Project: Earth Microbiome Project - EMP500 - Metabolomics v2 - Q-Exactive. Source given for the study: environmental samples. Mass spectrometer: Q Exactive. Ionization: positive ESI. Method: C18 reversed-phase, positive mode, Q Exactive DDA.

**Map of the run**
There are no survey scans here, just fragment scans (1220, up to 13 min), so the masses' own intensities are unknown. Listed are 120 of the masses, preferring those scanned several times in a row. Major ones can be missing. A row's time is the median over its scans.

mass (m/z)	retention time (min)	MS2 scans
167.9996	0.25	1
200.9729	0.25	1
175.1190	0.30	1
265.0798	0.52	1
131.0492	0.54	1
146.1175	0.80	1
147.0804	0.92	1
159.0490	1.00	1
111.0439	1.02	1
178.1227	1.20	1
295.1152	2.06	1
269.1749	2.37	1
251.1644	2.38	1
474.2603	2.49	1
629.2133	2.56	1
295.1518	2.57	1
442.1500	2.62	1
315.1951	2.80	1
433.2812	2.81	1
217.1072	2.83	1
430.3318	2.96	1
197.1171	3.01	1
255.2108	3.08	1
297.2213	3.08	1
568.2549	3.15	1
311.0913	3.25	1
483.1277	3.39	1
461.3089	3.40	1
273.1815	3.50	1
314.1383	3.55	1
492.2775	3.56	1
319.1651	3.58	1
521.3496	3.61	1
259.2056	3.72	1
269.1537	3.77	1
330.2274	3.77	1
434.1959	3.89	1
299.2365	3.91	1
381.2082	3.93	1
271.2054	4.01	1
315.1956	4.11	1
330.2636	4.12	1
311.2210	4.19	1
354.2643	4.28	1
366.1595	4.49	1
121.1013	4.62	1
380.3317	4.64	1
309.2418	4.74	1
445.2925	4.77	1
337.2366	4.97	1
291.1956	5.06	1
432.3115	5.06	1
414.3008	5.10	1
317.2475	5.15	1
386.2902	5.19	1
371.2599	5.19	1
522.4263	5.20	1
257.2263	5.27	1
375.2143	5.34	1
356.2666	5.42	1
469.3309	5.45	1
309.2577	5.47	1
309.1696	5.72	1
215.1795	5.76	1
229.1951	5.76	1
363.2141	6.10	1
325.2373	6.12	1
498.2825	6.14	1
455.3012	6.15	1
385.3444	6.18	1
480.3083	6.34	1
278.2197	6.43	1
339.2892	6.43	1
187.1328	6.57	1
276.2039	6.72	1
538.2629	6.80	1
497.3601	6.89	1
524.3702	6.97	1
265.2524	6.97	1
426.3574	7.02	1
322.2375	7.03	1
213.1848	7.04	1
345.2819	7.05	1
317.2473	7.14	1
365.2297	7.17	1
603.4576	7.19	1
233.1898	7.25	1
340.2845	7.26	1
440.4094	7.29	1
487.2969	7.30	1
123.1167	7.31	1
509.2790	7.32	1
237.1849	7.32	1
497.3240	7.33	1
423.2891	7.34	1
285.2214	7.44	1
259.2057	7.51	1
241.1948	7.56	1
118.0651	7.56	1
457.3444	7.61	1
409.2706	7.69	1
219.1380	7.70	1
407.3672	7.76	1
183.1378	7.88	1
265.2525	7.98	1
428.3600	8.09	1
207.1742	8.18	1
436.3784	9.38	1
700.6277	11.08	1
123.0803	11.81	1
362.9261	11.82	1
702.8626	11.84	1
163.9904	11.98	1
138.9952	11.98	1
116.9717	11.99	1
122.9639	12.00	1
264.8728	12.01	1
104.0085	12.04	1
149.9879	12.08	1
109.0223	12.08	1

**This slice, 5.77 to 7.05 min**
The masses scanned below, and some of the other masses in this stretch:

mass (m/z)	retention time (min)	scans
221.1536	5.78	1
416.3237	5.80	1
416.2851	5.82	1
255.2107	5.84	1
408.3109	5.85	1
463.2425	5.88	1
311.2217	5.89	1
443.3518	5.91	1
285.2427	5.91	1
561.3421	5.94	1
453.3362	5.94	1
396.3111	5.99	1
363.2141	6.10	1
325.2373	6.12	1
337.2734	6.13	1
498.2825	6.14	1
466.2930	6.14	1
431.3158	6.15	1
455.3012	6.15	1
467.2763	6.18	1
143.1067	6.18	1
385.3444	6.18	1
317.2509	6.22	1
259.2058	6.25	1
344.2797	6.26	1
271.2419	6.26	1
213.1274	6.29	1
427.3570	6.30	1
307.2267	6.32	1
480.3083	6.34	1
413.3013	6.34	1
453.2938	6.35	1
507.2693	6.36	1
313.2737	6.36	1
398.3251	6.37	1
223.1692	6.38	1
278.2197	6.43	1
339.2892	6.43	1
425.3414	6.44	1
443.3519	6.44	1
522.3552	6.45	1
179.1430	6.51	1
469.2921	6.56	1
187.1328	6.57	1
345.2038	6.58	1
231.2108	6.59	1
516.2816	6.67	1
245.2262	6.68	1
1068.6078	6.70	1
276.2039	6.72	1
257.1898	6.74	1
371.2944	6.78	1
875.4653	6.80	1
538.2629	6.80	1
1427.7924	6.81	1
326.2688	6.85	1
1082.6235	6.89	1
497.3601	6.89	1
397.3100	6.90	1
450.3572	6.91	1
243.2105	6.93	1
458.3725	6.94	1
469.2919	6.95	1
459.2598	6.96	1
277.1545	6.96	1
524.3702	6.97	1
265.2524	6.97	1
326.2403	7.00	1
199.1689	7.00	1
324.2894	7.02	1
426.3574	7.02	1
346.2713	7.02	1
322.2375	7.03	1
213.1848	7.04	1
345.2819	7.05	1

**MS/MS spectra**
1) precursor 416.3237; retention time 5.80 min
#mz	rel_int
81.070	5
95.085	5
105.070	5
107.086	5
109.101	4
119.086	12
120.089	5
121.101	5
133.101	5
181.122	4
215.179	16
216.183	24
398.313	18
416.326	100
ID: The ion is C27H43O3+. The selected precursor is its M+1 isotope peak. (p = 0.96)

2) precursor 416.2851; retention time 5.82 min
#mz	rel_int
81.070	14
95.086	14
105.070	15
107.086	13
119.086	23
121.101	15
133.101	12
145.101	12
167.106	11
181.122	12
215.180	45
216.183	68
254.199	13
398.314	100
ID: The ion is C24H40NaO4+. The selected precursor is its M+1 isotope peak. (p = 0.93)

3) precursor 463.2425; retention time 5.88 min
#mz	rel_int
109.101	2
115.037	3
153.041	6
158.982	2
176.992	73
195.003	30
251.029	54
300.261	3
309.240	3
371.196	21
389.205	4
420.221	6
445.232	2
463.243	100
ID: Tentatively the lipid LPG O-14:1 (C20H41O8P, [M+Na]+). (p = 0.61).
Fragment ions:
- 176.992 C3H7NaO5P+
- 195.003 C3H9NaO6P+
- 251.029 C6H13NaO7P+
- 309.240 C17H34NaO3+ (loss of C3H7O5P)
- 371.196 C17H33NaO5P+ (loss of C3H8O3)
- 463.243 C20H41NaO8P+ (precursor)

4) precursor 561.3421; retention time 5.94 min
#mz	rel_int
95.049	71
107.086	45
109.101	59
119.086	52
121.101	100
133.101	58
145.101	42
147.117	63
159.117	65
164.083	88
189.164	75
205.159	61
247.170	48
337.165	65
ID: The ion is C32H49O8+. (p = 1.00).
Candidates, with the chance of each:
- Cochlioquinol iii, CCC(C)C(O)C(C)C1=C(CC(C)=O)C(=O)C2=C(OC3(C)CCC4OC(C(C)(C)O)CCC4(C)C3C2O)C1(O)OC as [M+H-H2O]+ (0.08)
- CC(=O)OC1CC2C3(C)CCC(OC(=O)CC(=O)O)C(C)(C)C3CCC2(C)C2(C)CCC(C3(C)CCC(=O)O3)C12 as [M+H]+ (0.03)
- other (0.89)
Fragment ions:
- 95.049 C6H7O+
- 107.086 C8H11+
- 109.101 C8H13+
- 119.086 C9H11+
- 145.101 C11H13+
- 159.117 C12H15+
- 164.083 C10H12O2+•
- 189.164 C14H21+
- 205.159 C14H21O+
- 247.170 C16H23O2+
- 337.165 C18H25O6+

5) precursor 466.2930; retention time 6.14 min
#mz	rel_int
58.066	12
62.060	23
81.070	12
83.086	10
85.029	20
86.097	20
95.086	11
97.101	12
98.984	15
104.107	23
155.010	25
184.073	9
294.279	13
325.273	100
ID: The ion is C22H45NO7P+. (p = 1.00).
Fragment ions:
- 58.066 C3H8N+
- 62.060 C2H8NO+
- 81.070 C6H9+
- 83.086 C6H11+
- 85.029 C4H5O2+
- 86.097 C5H12N+
- 95.086 C7H11+
- 97.101 C7H13+
- 98.984 H4O4P+
- 104.107 C5H14NO+
- 155.010 C3H8O5P+
- 184.073 C5H15NO4P+
- 294.279 C19H36NO+ (loss of C3H9O6P)
- 325.273 C20H37O3+ (loss of C2H8NO4P)

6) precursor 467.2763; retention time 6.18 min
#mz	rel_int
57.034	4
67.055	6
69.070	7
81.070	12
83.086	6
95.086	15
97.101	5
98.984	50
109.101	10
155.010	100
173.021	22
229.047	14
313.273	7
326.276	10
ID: Likely formula C22H43O8P ([M+H]+, ion C22H44O8P+). (p = 0.92).
Fragment ions:
- 57.034 C3H5O+
- 67.055 C5H7+
- 69.070 C5H9+
- 81.070 C6H9+
- 83.086 C6H11+
- 95.086 C7H11+
- 97.101 C7H13+
- 98.984 H4O4P+
- 109.101 C8H13+
- 155.010 C3H8O5P+
- 173.021 C3H10O6P+
- 229.047 C6H14O7P+
- 313.273 C19H37O3+ (loss of C3H7O5P)

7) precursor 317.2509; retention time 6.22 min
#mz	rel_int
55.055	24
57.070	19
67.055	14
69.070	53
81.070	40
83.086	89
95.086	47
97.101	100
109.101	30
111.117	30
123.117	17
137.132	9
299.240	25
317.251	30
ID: Best ion formula, uncertain: C18H37O2S+. (p = 0.69).
Fragment ions:
- 55.055 C4H7+
- 57.070 C4H9+
- 67.055 C5H7+
- 69.070 C5H9+
- 81.070 C6H9+
- 83.086 C6H11+
- 95.086 C7H11+
- 97.101 C7H13+
- 109.101 C8H13+
- 111.117 C8H15+
- 123.117 C9H15+
- 137.132 C10H17+
- 299.240 C18H35OS+ (loss of H2O)
- 317.251 C18H37O2S+ (precursor)

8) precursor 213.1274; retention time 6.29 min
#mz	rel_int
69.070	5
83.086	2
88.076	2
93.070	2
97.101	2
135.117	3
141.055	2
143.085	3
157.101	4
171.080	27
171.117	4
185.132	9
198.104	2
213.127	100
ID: The ion is C15H17O+. (p = 1.00).
Fragment ions:
- 69.070 C5H9+ (loss of C10H8O)
- 83.086 C6H11+ (loss of C9H6O)
- 93.070 C7H9+ (loss of C8H8O)
- 97.101 C7H13+ (loss of C8H4O)
- 143.085 C11H11+ (loss of C4H6O)
- 157.101 C12H13+ (loss of C3H4O)
- 171.080 C12H11O+ (loss of C3H6)
- 171.117 C13H15+ (loss of C2H2O)
- 185.132 C14H17+ (loss of CO)
- 213.127 C15H17O+ (precursor)

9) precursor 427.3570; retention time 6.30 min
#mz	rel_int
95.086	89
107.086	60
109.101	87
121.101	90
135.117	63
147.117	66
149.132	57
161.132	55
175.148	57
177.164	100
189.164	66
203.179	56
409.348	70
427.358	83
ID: Level 3: related to the [M+H-H2O]+ ion of 24(S)-hydroxycholesterol, CC(C)C(O)CCC(C)C1CCC2C3CC=C4CC(O)CCC4(C)C3CCC12C, with +C2H2O (+42.0106 Da). Ion formula C29H47O2+. Treat the relationship as a lead only.
Fragment ions:
- 95.086 C7H11+
- 107.086 C8H11+
- 109.101 C8H13+
- 149.132 C11H17+
- 161.132 C12H17+
- 175.148 C13H19+
- 177.164 C13H21+
- 189.164 C14H21+
- 203.179 C15H23+
- 409.348 C29H45O+ (loss of H2O)
- 427.358 C29H47O2+ (precursor)

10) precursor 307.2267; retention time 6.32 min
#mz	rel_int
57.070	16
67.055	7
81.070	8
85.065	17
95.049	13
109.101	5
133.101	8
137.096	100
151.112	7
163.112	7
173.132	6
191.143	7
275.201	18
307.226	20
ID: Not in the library, but it fragments like FA 18:4 ethyl ester offset by +1.9793 = +O -CH2. Likely C19H30O3, observed as [M+H]+. The link is tentative.
Fragment ions:
- 57.070 C4H9+
- 67.055 C5H7+
- 81.070 C6H9+
- 85.065 C5H9O+
- 95.049 C6H7O+
- 109.101 C8H13+ (loss of C11H18O3)
- 137.096 C9H13O+ (loss of C10H18O2)
- 151.112 C10H15O+ (loss of C9H16O2)
- 163.112 C11H15O+ (loss of C8H16O2)
- 173.132 C13H17+ (loss of C6H14O3)
- 307.226 C19H31O3+ (precursor)

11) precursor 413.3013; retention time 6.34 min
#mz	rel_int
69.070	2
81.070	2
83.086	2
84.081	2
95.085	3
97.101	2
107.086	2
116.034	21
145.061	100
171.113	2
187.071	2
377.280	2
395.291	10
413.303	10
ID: The ion is C22H41N2O5+. (p = 0.99).
Fragment ions:
- 116.034 C4H6NO3+
- 145.061 C5H9N2O3+
- 395.291 C22H39N2O4+ (loss of H2O)
- 413.303 C22H41N2O5+ (precursor)

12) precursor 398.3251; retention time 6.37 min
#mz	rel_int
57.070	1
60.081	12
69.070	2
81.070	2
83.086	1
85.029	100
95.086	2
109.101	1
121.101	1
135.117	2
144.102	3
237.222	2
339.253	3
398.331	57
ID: [M+H]+ of CAR 16:1, C23H43NO4; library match, given at the level the spectrum supports.
Fragment ions:
- 81.070 C6H9+
- 85.029 C4H5O2+
- 95.086 C7H11+
- 144.102 C7H14NO2+
- 398.331 C23H44NO4+ (precursor)

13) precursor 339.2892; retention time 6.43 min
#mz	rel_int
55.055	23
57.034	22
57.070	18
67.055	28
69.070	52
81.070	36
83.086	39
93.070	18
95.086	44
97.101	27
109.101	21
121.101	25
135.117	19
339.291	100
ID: [M+H-H2O]+ of MG 18:1, C21H40O4; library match, given at the level the spectrum supports.
Fragment ions:
- 55.055 C4H7+
- 57.034 C3H5O+
- 57.070 C4H9+
- 67.055 C5H7+
- 69.070 C5H9+
- 81.070 C6H9+
- 83.086 C6H11+
- 93.070 C7H9+
- 95.086 C7H11+
- 97.101 C7H13+
- 109.101 C8H13+
- 339.291 C21H39O3+ (precursor)

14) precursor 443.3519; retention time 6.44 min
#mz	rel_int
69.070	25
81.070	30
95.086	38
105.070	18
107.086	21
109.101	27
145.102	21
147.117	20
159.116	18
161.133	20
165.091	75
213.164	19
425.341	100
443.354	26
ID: Level 3: related to the [M+H-H2O]+ ion of 7alpha-Hydroxycholesterol, CC(C)CCCC(C)C1CCC2C3C(O)C=C4CC(O)CCC4(C)C3CCC12C, with +C2H2O2 (+58.0055 Da). That gives C29H47O3+. Treat the relationship as a lead only.
Fragment ions:
- 69.070 C5H9+
- 81.070 C6H9+
- 95.086 C7H11+
- 105.070 C8H9+
- 107.086 C8H11+
- 109.101 C8H13+
- 145.102 C11H13+
- 159.116 C12H15+
- 161.133 C12H17+
- 165.091 C10H13O2+
- 213.164 C16H21+
- 425.341 C29H45O2+ (loss of H2O)
- 443.354 C29H47O3+ (precursor)

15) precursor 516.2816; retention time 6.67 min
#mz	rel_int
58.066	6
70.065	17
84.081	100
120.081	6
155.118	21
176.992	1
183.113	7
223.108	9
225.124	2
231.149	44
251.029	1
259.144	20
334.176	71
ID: Likely formula C26H37N5O6 ([M+H]+, ion C26H38N5O6+). (p = 0.88).
Fragment ions:
- 58.066 C3H8N+
- 70.065 C4H8N+
- 84.081 C5H10N+
- 120.081 C8H10N+
- 155.118 C8H15N2O+
- 183.113 C9H15N2O2+
- 223.108 C11H15N2O3+
- 231.149 C14H19N2O+
- 259.144 C15H19N2O2+
- 334.176 C17H24N3O4+ (loss of C9H14N2O2)

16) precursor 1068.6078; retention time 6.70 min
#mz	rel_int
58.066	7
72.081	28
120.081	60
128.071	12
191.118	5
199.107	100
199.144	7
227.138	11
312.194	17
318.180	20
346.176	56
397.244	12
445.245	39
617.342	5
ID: By mass alone: 128.071 C6H10NO2+, 120.081 C8H10N+, 72.081 C4H10N+, 58.066 C3H8N+. No formula scored well. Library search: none.

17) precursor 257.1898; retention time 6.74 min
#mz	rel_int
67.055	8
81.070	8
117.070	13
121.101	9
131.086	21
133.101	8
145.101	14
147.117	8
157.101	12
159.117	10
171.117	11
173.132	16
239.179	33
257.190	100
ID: Level 3: related to the [M+H-H2O]+ ion of Androsterone, CC12CCC3C(CCC4CC(O)CCC43C)C1CCC2=O, with -CH4 (-16.0313 Da). Ion formula C18H25O+. The scaffold is a hypothesis.
Fragment ions:
- 67.055 C5H7+ (loss of C13H18O)
- 81.070 C6H9+ (loss of C12H16O)
- 117.070 C9H9+ (loss of C9H16O)
- 131.086 C10H11+ (loss of C8H14O)
- 145.101 C11H13+ (loss of C7H12O)
- 157.101 C12H13+ (loss of C6H12O)
- 159.117 C12H15+ (loss of C6H10O)
- 171.117 C13H15+ (loss of C5H10O)
- 173.132 C13H17+ (loss of C5H8O)
- 239.179 C18H23+ (loss of H2O)
- 257.190 C18H25O+ (precursor)

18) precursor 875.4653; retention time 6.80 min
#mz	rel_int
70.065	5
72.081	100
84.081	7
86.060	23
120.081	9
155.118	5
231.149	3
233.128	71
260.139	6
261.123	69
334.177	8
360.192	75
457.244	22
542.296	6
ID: Best ion formula, uncertain: C45H63N8O10+. (p = 0.78).
Fragment ions:
- 70.065 C4H8N+
- 72.081 C4H10N+
- 84.081 C5H10N+
- 86.060 C4H8NO+
- 120.081 C8H10N+
- 155.118 C8H15N2O+
- 233.128 C13H17N2O2+
- 260.139 C14H18N3O2+
- 261.123 C14H17N2O3+
- 360.192 C19H26N3O4+

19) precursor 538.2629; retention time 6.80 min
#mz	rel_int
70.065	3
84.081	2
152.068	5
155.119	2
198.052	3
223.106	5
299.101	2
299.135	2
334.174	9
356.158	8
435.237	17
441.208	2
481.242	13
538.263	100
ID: By mass alone: 84.081 C5H10N+, 70.065 C4H8N+. No formula scored well. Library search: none.

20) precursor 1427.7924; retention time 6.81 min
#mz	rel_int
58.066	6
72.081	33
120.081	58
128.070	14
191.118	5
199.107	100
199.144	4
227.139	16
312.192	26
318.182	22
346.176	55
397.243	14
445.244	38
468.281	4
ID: By mass alone: 128.070 C6H10NO2+, 120.081 C8H10N+, 72.081 C4H10N+, 58.066 C3H8N+. No formula scored well. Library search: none.

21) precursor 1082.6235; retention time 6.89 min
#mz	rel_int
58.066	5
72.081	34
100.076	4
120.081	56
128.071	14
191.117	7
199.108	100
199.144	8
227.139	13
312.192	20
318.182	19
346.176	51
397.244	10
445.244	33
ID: By mass alone: 128.071 C6H10NO2+, 120.081 C8H10N+, 72.081 C4H10N+, 58.066 C3H8N+. No formula scored well. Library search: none.

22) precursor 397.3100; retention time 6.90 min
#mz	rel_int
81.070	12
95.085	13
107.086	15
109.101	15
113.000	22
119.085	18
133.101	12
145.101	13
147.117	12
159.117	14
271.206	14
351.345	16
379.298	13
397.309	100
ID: The ion is C27H41O2+. (p = 0.97).
Fragment ions:
- 81.070 C6H9+
- 95.085 C7H11+
- 107.086 C8H11+
- 109.101 C8H13+
- 119.085 C9H11+
- 145.101 C11H13+
- 159.117 C12H15+
- 271.206 C19H27O+ (loss of C8H14O)
- 379.298 C27H39O+ (loss of H2O)
- 397.309 C27H41O2+ (precursor)

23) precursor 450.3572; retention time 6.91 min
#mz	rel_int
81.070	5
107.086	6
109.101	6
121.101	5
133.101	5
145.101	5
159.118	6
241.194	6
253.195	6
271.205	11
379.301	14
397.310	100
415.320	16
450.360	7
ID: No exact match. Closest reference: trihydroxycholestanoic acid, CC(CCCC(C)C1CCC2C3C(O)CC4CC(O)CCC4(C)C3CC(O)C12C)C(=O)O ([M+NH4]+ 468.3684), shifted by -18.0106 (-H2O). Ion formula C27H48NO4+. The link is tentative.
Fragment ions:
- 81.070 C6H9+
- 107.086 C8H11+
- 109.101 C8H13+
- 145.101 C11H13+
- 159.118 C12H15+
- 241.194 C18H25+
- 379.301 C27H39O+
- 397.310 C27H41O2+ (loss of 2 H2O + NH3)
- 415.320 C27H43O3+ (loss of H2O + NH3)
- 450.360 C27H48NO4+ (precursor)

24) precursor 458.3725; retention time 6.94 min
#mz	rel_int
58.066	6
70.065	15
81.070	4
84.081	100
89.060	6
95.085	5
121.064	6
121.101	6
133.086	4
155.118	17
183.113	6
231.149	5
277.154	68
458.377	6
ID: By mass alone: 155.118 C8H15N2O+, 121.064 C8H9O+, 89.060 C4H9O2+, 84.081 C5H10N+, 70.065 C4H8N+, 58.066 C3H8N+. No formula scored well. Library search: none.

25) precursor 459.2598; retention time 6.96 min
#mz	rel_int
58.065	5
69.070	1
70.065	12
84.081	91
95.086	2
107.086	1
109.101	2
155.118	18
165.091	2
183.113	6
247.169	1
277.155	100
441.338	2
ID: Likely formula C24H34N4O5 ([M+H]+, ion C24H35N4O5+). (p = 0.95).
Fragment ions:
- 58.065 C3H8N+
- 70.065 C4H8N+
- 84.081 C5H10N+
- 155.118 C8H15N2O+
- 183.113 C9H15N2O2+
- 277.155 C15H21N2O3+ (loss of C9H14N2O2)

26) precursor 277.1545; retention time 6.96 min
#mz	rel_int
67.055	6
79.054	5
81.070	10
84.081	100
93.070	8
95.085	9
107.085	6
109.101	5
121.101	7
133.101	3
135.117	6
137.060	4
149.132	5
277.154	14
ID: Likely formula C15H20N2O3 ([M+H]+, ion C15H21N2O3+). (p = 0.84).
Fragment ions:
- 67.055 C5H7+
- 79.054 C6H7+ (loss of C9H14N2O3)
- 81.070 C6H9+ (loss of C9H12N2O3)
- 84.081 C5H10N+ (loss of C10H11NO3)
- 93.070 C7H9+ (loss of C8H12N2O3)
- 95.085 C7H11+ (loss of C8H10N2O3)
- 107.085 C8H11+ (loss of C7H10N2O3)
- 109.101 C8H13+ (loss of C7H8N2O3)
- 137.060 C8H9O2+ (loss of C7H12N2O)
- 149.132 C11H17+ (loss of C4H4N2O3)
- 277.154 C15H21N2O3+ (precursor)

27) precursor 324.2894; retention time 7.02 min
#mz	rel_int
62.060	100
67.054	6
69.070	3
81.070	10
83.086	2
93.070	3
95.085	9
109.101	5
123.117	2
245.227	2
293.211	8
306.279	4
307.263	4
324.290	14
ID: Tentatively the lipid NAE 18:2 (C20H37NO2, [M+H]+). (p = 0.55).
Fragment ions:
- 62.060 C2H8NO+
- 67.054 C5H7+
- 81.070 C6H9+
- 95.085 C7H11+
- 109.101 C8H13+
- 306.279 C20H36NO+ (loss of H2O)
- 324.290 C20H38NO2+ (precursor)

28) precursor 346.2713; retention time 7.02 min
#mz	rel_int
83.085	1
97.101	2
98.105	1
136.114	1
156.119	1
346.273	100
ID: Appears at about the same time as scan 27, and the two masses fit one molecule, C20H37NO2, as [M+H]+ there and [M+Na]+ here. Tentatively the lipid NAE 18:2 (C20H37NO2, [M+Na]+). This ion alone may not settle the call. (p = 0.69).
Fragment ions:
- 83.085 C6H11+
- 97.101 C7H13+
- 346.273 C20H37NNaO2+ (precursor)

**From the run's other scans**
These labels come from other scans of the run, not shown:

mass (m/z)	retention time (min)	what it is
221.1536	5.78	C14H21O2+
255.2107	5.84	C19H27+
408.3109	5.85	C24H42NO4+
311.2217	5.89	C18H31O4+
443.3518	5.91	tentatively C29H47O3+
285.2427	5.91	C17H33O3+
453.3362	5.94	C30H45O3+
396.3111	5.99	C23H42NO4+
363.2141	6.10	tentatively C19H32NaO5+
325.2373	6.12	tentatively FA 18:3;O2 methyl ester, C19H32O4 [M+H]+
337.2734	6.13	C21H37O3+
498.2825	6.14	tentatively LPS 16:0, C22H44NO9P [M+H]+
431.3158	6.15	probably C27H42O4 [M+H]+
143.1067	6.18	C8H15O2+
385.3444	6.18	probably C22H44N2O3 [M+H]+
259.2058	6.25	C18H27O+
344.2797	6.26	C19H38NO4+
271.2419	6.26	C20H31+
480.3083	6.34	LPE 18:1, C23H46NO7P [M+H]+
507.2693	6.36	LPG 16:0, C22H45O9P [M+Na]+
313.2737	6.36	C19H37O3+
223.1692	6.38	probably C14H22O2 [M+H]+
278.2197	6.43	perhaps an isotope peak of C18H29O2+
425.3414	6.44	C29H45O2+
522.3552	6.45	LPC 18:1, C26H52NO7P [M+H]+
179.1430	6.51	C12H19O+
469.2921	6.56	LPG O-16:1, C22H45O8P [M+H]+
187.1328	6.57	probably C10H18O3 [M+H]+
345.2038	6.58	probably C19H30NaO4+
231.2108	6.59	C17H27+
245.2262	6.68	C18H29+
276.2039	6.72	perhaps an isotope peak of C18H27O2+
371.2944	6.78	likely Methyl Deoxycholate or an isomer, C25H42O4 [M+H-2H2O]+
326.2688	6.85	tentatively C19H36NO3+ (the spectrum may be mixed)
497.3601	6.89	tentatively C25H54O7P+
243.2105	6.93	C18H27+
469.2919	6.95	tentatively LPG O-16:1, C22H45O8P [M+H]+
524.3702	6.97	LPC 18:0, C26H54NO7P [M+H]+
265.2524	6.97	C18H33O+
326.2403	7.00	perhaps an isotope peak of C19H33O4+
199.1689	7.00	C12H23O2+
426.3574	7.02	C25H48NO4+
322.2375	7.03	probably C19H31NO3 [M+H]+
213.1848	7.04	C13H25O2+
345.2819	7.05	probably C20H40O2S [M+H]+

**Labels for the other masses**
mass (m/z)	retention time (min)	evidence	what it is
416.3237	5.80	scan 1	perhaps an isotope peak of C27H43O3+
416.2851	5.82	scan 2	perhaps an isotope peak of C24H40NaO4+
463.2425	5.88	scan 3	tentatively LPG O-14:1, C20H41O8P [M+Na]+
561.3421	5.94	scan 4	C32H49O8+
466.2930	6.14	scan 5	C22H45NO7P+
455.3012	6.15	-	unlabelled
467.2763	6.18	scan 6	probably C22H43O8P [M+H]+
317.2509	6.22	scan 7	tentatively C18H37O2S+
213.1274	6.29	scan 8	C15H17O+
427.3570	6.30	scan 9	C29H47O2+
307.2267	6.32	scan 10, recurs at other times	probably C19H30O3 [M+H]+ (perhaps background, or a peak's tail)
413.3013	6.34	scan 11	C22H41N2O5+
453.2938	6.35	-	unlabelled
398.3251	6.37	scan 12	putatively CAR 16:1, C23H43NO4 [M+H]+
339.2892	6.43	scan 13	putatively MG 18:1, C21H40O4 [M+H-H2O]+
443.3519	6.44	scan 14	C29H47O3+
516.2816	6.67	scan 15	probably C26H37N5O6 [M+H]+
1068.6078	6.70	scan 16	unlabelled
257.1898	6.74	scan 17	C18H25O+
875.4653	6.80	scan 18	tentatively C45H63N8O10+
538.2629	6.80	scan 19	unlabelled
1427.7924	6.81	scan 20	unlabelled
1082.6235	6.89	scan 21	unlabelled
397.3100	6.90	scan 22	C27H41O2+
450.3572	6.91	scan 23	C27H48NO4+
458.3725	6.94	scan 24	unlabelled
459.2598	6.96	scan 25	probably C24H34N4O5 [M+H]+
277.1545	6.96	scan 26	probably C15H20N2O3 [M+H]+
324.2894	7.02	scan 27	tentatively NAE 18:2, C20H37NO2 [M+H]+
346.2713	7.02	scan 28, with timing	probably [M+Na]+ of the molecule that gives 324.2894 (tentatively NAE 18:2)

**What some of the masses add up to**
- At 7.02 min, 2 masses probably come from one molecule, tentatively NAE 18:2 (C20H37NO2): 324.2894 [M+H]+ and 346.2713 [M+Na]+.